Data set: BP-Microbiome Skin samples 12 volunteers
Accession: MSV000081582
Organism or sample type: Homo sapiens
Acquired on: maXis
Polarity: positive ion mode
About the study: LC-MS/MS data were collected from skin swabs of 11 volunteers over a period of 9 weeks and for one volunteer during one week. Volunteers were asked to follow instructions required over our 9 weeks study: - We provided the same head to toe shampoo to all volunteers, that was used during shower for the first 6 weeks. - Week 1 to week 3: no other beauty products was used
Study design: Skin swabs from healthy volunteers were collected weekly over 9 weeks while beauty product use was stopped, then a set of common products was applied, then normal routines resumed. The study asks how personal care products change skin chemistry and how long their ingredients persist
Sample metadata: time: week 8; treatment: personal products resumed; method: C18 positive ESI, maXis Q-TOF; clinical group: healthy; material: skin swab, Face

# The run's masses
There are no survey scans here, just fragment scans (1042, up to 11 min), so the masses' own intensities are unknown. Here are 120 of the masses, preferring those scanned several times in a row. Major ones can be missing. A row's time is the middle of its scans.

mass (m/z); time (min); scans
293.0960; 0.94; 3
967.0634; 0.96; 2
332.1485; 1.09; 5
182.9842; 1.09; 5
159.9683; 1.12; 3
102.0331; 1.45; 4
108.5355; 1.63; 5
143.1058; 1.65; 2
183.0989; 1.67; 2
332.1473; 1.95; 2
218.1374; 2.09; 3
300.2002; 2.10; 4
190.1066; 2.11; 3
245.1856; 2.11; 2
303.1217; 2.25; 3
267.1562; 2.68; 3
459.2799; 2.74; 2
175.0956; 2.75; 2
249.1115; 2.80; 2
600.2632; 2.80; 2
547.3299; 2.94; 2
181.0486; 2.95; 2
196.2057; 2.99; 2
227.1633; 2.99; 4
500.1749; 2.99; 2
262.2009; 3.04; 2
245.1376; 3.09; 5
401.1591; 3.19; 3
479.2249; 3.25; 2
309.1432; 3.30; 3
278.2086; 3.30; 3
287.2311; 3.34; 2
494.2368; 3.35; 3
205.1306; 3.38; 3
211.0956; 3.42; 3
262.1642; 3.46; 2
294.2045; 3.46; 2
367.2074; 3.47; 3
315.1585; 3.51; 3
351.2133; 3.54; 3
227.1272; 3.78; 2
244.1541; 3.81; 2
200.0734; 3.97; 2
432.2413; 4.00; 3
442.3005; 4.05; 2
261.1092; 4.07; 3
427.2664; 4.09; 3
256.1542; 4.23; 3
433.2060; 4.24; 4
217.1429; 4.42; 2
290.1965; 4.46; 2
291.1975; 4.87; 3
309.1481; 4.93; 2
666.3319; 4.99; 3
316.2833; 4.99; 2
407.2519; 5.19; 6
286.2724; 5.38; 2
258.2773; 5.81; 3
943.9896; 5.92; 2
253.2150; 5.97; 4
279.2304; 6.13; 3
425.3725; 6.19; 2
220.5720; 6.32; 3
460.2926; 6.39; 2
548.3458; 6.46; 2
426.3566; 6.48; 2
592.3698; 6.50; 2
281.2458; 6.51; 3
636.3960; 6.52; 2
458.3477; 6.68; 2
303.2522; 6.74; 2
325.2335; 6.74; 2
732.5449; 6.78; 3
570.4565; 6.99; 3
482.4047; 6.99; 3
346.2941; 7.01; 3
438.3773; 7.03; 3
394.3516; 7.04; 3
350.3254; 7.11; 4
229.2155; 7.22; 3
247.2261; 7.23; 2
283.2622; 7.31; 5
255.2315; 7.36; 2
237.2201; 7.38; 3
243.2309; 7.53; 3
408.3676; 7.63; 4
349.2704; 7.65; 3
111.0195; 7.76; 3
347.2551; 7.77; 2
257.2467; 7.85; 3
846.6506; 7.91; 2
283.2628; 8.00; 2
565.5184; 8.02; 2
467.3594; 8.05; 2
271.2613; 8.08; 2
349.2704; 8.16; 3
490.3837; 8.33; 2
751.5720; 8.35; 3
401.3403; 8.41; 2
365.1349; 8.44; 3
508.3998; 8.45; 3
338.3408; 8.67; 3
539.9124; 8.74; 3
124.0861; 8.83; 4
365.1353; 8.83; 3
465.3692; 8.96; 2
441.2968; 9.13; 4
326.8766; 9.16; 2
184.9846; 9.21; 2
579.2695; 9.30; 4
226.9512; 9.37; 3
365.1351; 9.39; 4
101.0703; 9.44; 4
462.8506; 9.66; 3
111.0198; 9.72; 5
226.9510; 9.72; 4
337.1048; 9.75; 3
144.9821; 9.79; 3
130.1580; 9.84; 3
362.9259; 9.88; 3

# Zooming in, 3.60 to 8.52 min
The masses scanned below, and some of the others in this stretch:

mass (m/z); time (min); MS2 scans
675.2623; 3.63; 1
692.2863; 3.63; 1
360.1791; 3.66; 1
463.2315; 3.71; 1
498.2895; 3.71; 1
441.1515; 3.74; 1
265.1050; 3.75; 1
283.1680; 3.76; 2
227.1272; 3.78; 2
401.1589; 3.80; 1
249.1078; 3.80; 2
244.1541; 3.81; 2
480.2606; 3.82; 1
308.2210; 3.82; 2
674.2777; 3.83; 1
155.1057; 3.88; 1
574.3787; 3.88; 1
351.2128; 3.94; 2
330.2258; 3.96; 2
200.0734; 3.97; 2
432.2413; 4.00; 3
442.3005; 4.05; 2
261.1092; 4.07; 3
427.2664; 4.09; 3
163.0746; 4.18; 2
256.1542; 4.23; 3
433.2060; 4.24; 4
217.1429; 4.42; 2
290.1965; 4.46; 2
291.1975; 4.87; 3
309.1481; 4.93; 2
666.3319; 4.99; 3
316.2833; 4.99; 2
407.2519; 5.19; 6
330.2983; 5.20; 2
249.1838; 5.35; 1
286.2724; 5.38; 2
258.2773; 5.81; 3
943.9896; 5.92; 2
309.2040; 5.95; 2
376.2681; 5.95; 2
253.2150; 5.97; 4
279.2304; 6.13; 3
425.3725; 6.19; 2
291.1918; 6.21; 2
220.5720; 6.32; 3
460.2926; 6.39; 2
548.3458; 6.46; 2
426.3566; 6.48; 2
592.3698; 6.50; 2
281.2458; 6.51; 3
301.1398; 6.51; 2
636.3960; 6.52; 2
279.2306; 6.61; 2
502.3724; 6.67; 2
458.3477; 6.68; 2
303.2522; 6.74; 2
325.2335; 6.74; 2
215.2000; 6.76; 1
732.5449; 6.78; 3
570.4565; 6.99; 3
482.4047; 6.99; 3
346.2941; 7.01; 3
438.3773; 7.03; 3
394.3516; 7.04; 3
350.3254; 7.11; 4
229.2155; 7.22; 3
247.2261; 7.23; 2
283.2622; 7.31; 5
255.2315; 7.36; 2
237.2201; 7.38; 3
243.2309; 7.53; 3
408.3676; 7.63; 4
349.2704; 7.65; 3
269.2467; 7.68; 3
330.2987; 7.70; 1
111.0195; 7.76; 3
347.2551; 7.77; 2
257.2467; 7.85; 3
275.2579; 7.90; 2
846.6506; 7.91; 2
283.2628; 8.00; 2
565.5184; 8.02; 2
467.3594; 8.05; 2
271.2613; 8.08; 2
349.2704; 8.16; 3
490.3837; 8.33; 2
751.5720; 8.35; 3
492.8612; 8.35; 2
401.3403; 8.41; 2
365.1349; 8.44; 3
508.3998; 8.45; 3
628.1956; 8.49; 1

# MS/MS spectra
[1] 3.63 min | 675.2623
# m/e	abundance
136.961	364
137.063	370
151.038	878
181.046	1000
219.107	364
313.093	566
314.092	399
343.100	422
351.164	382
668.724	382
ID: Tentative composition C32H44NaO14+.
Fragment ions: m/z 313.093 C14H17O8+ | m/z 181.046 C7H10NaO4+

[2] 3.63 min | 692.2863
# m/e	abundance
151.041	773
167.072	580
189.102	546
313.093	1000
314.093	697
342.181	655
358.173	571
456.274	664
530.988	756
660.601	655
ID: Tentative composition C34H46NO14+. A better scan would help confirm this.
Fragment ions: m/z 456.274 C27H38NO5+ | m/z 358.173 C13H28NO10+ | m/z 313.093 C14H17O8+

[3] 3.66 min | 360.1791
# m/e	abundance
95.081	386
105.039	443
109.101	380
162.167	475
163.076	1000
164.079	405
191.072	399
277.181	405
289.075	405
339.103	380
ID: Small ions: 109.101 C8H13+.

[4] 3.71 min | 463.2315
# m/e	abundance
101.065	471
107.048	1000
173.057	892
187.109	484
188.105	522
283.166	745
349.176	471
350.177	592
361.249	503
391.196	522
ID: Tentative composition C25H35O8+. A better scan would help confirm this. Much of the strong signal is not assigned to this ion.

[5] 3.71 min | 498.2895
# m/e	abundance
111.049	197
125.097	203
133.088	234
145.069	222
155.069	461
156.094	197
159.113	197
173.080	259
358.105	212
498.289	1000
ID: Composition C22H44NO11+; not identified further. A better scan would help confirm this.

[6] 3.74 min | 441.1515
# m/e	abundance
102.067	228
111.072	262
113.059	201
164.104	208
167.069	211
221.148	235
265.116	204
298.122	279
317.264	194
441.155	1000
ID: Tentative composition C22H26NaO8+. This ion alone may not settle the call.

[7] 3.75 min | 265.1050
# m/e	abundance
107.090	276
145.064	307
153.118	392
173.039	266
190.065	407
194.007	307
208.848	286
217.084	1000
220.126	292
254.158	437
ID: Tentative composition C14H17O5+. A better scan would help confirm this. Much of the strong signal is not assigned to this ion.

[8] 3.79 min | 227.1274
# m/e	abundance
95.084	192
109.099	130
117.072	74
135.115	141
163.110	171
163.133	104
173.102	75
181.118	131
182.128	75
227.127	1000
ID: Composition C12H19O4+; not identified further.

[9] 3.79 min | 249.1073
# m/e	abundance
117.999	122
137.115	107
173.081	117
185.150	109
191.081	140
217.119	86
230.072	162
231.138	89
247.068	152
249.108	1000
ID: Tentative composition C12H18NaO4+. This ion alone may not settle the call.

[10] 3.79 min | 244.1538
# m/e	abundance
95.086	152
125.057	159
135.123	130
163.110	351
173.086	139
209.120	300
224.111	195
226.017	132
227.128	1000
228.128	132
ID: Tentative composition C12H22NO4+.

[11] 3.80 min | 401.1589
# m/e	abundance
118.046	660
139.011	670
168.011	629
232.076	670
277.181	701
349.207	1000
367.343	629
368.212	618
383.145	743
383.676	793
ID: Tentative composition C22H25O7+. A better scan would help confirm this. Much of the strong signal is not assigned to this ion.

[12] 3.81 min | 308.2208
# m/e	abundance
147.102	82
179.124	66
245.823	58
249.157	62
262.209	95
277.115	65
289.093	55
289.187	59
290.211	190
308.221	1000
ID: Composition C18H30NO3+; not identified further. A better scan would help confirm this.

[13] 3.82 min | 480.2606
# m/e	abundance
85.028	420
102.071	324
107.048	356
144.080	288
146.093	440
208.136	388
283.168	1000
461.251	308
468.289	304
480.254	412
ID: Tentative composition C25H38NO8+. This spectrum alone may not be enough to confirm it.

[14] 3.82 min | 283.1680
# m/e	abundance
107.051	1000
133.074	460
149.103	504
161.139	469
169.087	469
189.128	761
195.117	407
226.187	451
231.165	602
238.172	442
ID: Tentative composition C19H23O2+. A better scan would help confirm this. Much of the strong signal is not assigned to this ion.

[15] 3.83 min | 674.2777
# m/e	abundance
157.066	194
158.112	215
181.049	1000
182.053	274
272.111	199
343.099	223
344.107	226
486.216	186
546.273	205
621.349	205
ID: Tentative composition C34H44NO13+. A better scan would help confirm this.
Fragment ions: m/z 546.273 C29H40NO9+ | m/z 344.107 C25H14NO+ | m/z 272.111 C12H18NO6+ | m/z 181.049 C9H9O4+

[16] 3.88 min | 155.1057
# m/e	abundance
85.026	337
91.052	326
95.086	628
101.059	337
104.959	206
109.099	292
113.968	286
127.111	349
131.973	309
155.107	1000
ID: Composition C9H15O2+; not identified further. A better scan would help confirm this.

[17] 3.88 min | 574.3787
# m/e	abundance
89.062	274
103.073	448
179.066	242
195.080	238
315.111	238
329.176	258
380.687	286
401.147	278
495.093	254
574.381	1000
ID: Tentative composition C26H56NO12+. This spectrum alone may not be enough to confirm it. Much of the strong signal is not assigned to this ion.

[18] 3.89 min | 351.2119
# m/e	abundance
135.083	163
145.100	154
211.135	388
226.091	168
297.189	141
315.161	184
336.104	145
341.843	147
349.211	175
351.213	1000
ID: Tentative composition C18H32NaO5+. This ion alone may not settle the call. Much of the strong signal is not assigned to this ion.

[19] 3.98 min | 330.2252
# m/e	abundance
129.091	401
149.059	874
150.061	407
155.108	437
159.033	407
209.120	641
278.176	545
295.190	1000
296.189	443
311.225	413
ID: Tentative composition C17H32NO5+. A better scan would help confirm this. Much of the strong signal is not assigned to this ion.

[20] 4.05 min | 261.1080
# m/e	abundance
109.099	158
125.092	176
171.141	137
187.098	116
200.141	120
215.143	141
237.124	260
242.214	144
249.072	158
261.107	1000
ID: Tentative composition C13H18NaO4+. This ion alone may not settle the call.

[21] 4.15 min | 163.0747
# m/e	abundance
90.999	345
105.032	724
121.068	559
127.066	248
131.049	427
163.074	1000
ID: Tentative composition C10H11O2+.
Chance of each structure for C10H10O2 [M+H]+: 2-methoxy-3-methylidene-1-benzofuran, C=C1c2ccccc2OC1OC: 29% | Benzoylacetone, CC(=O)CC(=O)c1ccccc1: 4% | other: 67%
Fragment ions: m/z 163.074 C10H11O2+ precursor | m/z 131.049 C9H7O+ loss of CH4O | m/z 105.032 C7H5O+ loss of C3H6O

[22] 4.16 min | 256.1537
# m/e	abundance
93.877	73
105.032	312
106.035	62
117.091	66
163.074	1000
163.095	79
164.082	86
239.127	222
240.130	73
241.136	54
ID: Likely formula C13H18O4 ([M+NH4]+, ion C13H22NO4+). Likely class: Benzene and substituted derivatives.
Chance of each structure for C13H18O4 [M+NH4]+: 1-(2-hydroxypropoxy)propan-2-yl benzoate, CC(O)COCC(C)OC(=O)c1ccccc1: 28% | 1-(1-hydroxypropan-2-yloxy)propan-2-yl benzoate, CC(CO)OCC(C)OC(=O)c1ccccc1: 9% | 2-(2-hydroxypropoxy)propyl benzoate, CC(O)COC(C)COC(=O)c1ccccc1: 7% | 2-(1-hydroxypropan-2-yloxy)propyl benzoate, CC(CO)OC(C)COC(=O)c1ccccc1: 3% | other: 53%
Fragment ions: m/z 239.127 C13H19O4+ loss of NH3 | m/z 163.095 C7H15O4+ loss of C6H7N | m/z 163.074 C10H11O2+ | m/z 117.091 C6H13O2+ | m/z 105.032 C7H5O+

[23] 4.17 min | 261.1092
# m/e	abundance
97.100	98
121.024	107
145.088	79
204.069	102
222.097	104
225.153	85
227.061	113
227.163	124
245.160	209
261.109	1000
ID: Tentative composition C13H18NaO4+. A better scan would help confirm this.

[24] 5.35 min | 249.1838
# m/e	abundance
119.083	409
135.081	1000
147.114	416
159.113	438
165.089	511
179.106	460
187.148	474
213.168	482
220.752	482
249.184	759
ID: Tentative composition C16H25O2+. Much of the strong signal is not assigned to this ion.

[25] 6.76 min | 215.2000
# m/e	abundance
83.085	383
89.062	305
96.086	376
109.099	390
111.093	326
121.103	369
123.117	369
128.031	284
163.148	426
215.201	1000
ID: Tentative composition C13H27O2+. A better scan would help confirm this.

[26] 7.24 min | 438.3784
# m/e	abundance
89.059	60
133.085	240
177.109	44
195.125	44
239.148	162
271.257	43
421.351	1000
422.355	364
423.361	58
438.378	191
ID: Likely formula C23H48O6 ([M+NH4]+, ion C23H52NO6+). Likely class: Organooxygen compounds.
Chance of each structure for C23H48O6 [M+NH4]+: 2-[2-[2-[2-(2-tridecoxyethoxy)ethoxy]ethoxy]ethoxy]ethanol, CCCCCCCCCCCCCOCCOCCOCCOCCOCCO: 37% | CCCCCCCCCCC(C)COCCOCCOCCOCCOCCO (in silico): 3% | other: 60%
Fragment ions: m/z 438.378 C23H52NO6+ precursor | m/z 421.351 C23H49O6+ loss of NH3 | m/z 239.148 C10H23O6+

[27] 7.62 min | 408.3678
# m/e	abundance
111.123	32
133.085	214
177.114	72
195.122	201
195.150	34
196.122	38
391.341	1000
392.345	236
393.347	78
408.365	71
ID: Likely formula C22H46O5 ([M+NH4]+, ion C22H50NO5+).
Chance of each structure for C22H46O5 [M+NH4]+: 2-[2-[2-(2-tetradecoxyethoxy)ethoxy]ethoxy]ethanol, CCCCCCCCCCCCCCOCCOCCOCCOCCO: 45% | CCCCCCCCCCC(C)CCOCCOCCOCCOCCO (in silico): 3% | other: 52%
Fragment ions: m/z 408.365 C22H50NO5+ precursor | m/z 391.341 C22H47O5+ loss of NH3 | m/z 195.122 C8H19O5+

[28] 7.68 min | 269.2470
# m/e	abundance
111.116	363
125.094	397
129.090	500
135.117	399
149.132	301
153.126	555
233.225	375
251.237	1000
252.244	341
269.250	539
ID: Composition C17H33O2+; not identified further.
Fragment ions: m/z 269.250 C17H33O2+ precursor | m/z 251.237 C17H31O+ loss of H2O | m/z 233.225 C17H29+ loss of 2 H2O | m/z 153.126 C10H17O+ | m/z 135.117 C10H15+ | m/z 129.090 C7H13O2+ | m/z 111.116 C8H15+

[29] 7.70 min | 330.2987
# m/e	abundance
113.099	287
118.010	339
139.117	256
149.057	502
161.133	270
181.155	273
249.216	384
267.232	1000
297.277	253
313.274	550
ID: Tentative composition C19H40NO3+. Much of the strong signal is not assigned to this ion.

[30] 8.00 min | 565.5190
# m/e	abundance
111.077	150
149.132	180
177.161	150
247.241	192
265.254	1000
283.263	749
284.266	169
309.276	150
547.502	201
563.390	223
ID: Composition C36H69O4+; not identified further. Likely class: Fatty Acyls.
Fragment ions: m/z 309.276 C20H37O2+ | m/z 283.263 C18H35O2+ | m/z 265.254 C18H33O+ | m/z 247.241 C18H31+ | m/z 149.132 C11H17+

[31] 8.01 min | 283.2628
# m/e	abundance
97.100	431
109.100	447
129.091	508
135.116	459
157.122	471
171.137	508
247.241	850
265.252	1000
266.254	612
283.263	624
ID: Composition C18H35O2+; not identified further. Likely class: Fatty Acyls. May be an in-source fragment.
Fragment ions: m/z 283.263 C18H35O2+ precursor | m/z 265.252 C18H33O+ loss of H2O | m/z 247.241 C18H31+ loss of 2 H2O | m/z 171.137 C10H19O2+ | m/z 157.122 C9H17O2+ | m/z 135.116 C10H15+ | m/z 129.091 C7H13O2+ | m/z 109.100 C8H13+ | m/z 97.100 C7H13+

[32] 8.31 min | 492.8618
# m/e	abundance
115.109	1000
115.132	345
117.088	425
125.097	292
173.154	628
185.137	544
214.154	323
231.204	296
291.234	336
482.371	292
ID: Small ions: 125.097 C8H13O+.

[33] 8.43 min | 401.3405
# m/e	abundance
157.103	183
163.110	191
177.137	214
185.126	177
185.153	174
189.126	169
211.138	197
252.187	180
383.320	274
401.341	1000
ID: Tentative composition C27H45O2+. A better scan would help confirm this. Much of the strong signal is not assigned to this ion.

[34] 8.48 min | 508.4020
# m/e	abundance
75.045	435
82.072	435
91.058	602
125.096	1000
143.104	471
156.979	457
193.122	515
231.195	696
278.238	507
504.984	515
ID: Tentative composition C30H54NO5+. Much of the strong signal is not assigned to this ion.

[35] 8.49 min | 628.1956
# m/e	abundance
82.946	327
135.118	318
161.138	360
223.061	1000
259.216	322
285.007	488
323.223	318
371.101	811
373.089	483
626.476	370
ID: Small ions: 161.138 C6H17N4O+, 135.118 C10H15+.

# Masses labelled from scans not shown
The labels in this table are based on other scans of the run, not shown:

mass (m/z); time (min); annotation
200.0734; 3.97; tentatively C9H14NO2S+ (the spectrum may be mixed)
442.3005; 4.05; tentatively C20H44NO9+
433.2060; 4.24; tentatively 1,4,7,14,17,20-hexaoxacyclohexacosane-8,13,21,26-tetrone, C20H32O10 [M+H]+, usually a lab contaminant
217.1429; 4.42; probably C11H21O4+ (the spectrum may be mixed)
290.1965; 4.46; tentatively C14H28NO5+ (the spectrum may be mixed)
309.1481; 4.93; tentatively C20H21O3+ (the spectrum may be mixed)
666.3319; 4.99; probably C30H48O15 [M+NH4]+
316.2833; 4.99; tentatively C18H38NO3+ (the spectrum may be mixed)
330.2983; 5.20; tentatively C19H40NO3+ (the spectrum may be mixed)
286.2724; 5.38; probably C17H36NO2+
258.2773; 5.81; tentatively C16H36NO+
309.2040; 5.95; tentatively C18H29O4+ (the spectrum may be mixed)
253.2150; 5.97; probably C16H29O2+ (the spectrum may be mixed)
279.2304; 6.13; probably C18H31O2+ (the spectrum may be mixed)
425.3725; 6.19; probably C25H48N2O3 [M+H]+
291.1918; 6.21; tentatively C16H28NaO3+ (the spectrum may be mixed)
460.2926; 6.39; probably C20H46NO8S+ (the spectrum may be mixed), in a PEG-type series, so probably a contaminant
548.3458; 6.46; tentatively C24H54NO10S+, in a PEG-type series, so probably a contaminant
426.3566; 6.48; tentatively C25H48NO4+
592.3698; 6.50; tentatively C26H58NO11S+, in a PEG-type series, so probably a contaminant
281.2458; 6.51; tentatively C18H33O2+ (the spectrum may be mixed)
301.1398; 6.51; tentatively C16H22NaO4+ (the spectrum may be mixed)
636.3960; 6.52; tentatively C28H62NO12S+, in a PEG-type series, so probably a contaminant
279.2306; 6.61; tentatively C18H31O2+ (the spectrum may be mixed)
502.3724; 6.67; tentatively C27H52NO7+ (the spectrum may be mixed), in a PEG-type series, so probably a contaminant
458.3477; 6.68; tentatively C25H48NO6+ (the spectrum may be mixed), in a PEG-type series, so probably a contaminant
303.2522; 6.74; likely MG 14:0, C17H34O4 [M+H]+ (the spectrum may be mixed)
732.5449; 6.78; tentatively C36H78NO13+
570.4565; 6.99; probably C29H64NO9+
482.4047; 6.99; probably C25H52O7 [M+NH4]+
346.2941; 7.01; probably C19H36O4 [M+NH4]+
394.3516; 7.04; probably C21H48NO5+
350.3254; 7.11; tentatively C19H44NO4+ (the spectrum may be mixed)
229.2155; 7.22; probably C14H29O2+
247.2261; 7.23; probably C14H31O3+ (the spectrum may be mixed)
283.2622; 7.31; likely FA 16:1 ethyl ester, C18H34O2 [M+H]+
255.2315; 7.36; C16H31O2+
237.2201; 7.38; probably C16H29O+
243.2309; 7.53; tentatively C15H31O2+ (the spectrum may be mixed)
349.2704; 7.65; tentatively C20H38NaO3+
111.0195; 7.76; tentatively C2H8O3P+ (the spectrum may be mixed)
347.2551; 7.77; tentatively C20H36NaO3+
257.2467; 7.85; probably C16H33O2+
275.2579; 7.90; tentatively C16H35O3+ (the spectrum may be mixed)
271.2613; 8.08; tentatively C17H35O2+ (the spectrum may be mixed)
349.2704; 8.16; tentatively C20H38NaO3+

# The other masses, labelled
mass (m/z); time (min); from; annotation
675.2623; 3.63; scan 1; tentatively C32H44NaO14+
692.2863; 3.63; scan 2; tentatively C34H46NO14+
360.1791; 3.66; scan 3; unknown
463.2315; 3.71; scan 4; tentatively C25H35O8+ (the spectrum may be mixed)
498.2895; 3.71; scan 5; probably C22H44NO11+
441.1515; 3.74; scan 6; tentatively C22H26NaO8+
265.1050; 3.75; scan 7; tentatively C14H17O5+ (the spectrum may be mixed)
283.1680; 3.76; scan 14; tentatively C19H23O2+ (the spectrum may be mixed)
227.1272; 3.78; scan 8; probably C12H19O4+
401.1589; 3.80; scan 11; tentatively C22H25O7+ (the spectrum may be mixed)
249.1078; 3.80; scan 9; tentatively C12H18NaO4+
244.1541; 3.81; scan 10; tentatively C12H22NO4+
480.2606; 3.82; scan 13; tentatively C25H38NO8+
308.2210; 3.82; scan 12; probably C18H30NO3+
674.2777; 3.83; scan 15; tentatively C34H44NO13+
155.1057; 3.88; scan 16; probably C9H15O2+
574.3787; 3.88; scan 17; tentatively C26H56NO12+ (the spectrum may be mixed)
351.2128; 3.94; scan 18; tentatively C18H32NaO5+ (the spectrum may be mixed)
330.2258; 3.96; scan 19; tentatively C17H32NO5+ (the spectrum may be mixed)
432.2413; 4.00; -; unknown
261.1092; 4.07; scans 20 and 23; tentatively C13H18NaO4+
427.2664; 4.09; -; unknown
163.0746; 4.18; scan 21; tentatively C10H11O2+
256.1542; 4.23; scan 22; probably C13H18O4 [M+NH4]+
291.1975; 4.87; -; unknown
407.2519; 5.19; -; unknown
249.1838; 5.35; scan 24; tentatively C16H25O2+ (the spectrum may be mixed)
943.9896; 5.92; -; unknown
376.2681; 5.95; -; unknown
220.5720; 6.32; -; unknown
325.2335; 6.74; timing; probably [M+Na]+ of the molecule that gives 303.2522 (likely MG 14:0)
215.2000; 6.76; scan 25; tentatively C13H27O2+
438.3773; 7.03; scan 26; probably C23H48O6 [M+NH4]+
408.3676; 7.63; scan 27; probably C22H46O5 [M+NH4]+
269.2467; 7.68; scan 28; C17H33O2+
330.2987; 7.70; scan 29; tentatively C19H40NO3+ (the spectrum may be mixed)
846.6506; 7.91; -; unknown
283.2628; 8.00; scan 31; C18H35O2+
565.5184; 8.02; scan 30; C36H69O4+
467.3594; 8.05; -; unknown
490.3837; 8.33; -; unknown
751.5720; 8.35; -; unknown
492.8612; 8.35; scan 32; unknown
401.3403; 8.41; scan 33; tentatively C27H45O2+ (the spectrum may be mixed)
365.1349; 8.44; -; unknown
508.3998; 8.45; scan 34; tentatively C30H54NO5+ (the spectrum may be mixed)
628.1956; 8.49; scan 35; unknown

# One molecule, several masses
- At 6.74 min, 2 masses probably come from one molecule, likely MG 14:0 (C17H34O4): 303.2522 [M+H]+ and 325.2335 [M+Na]+.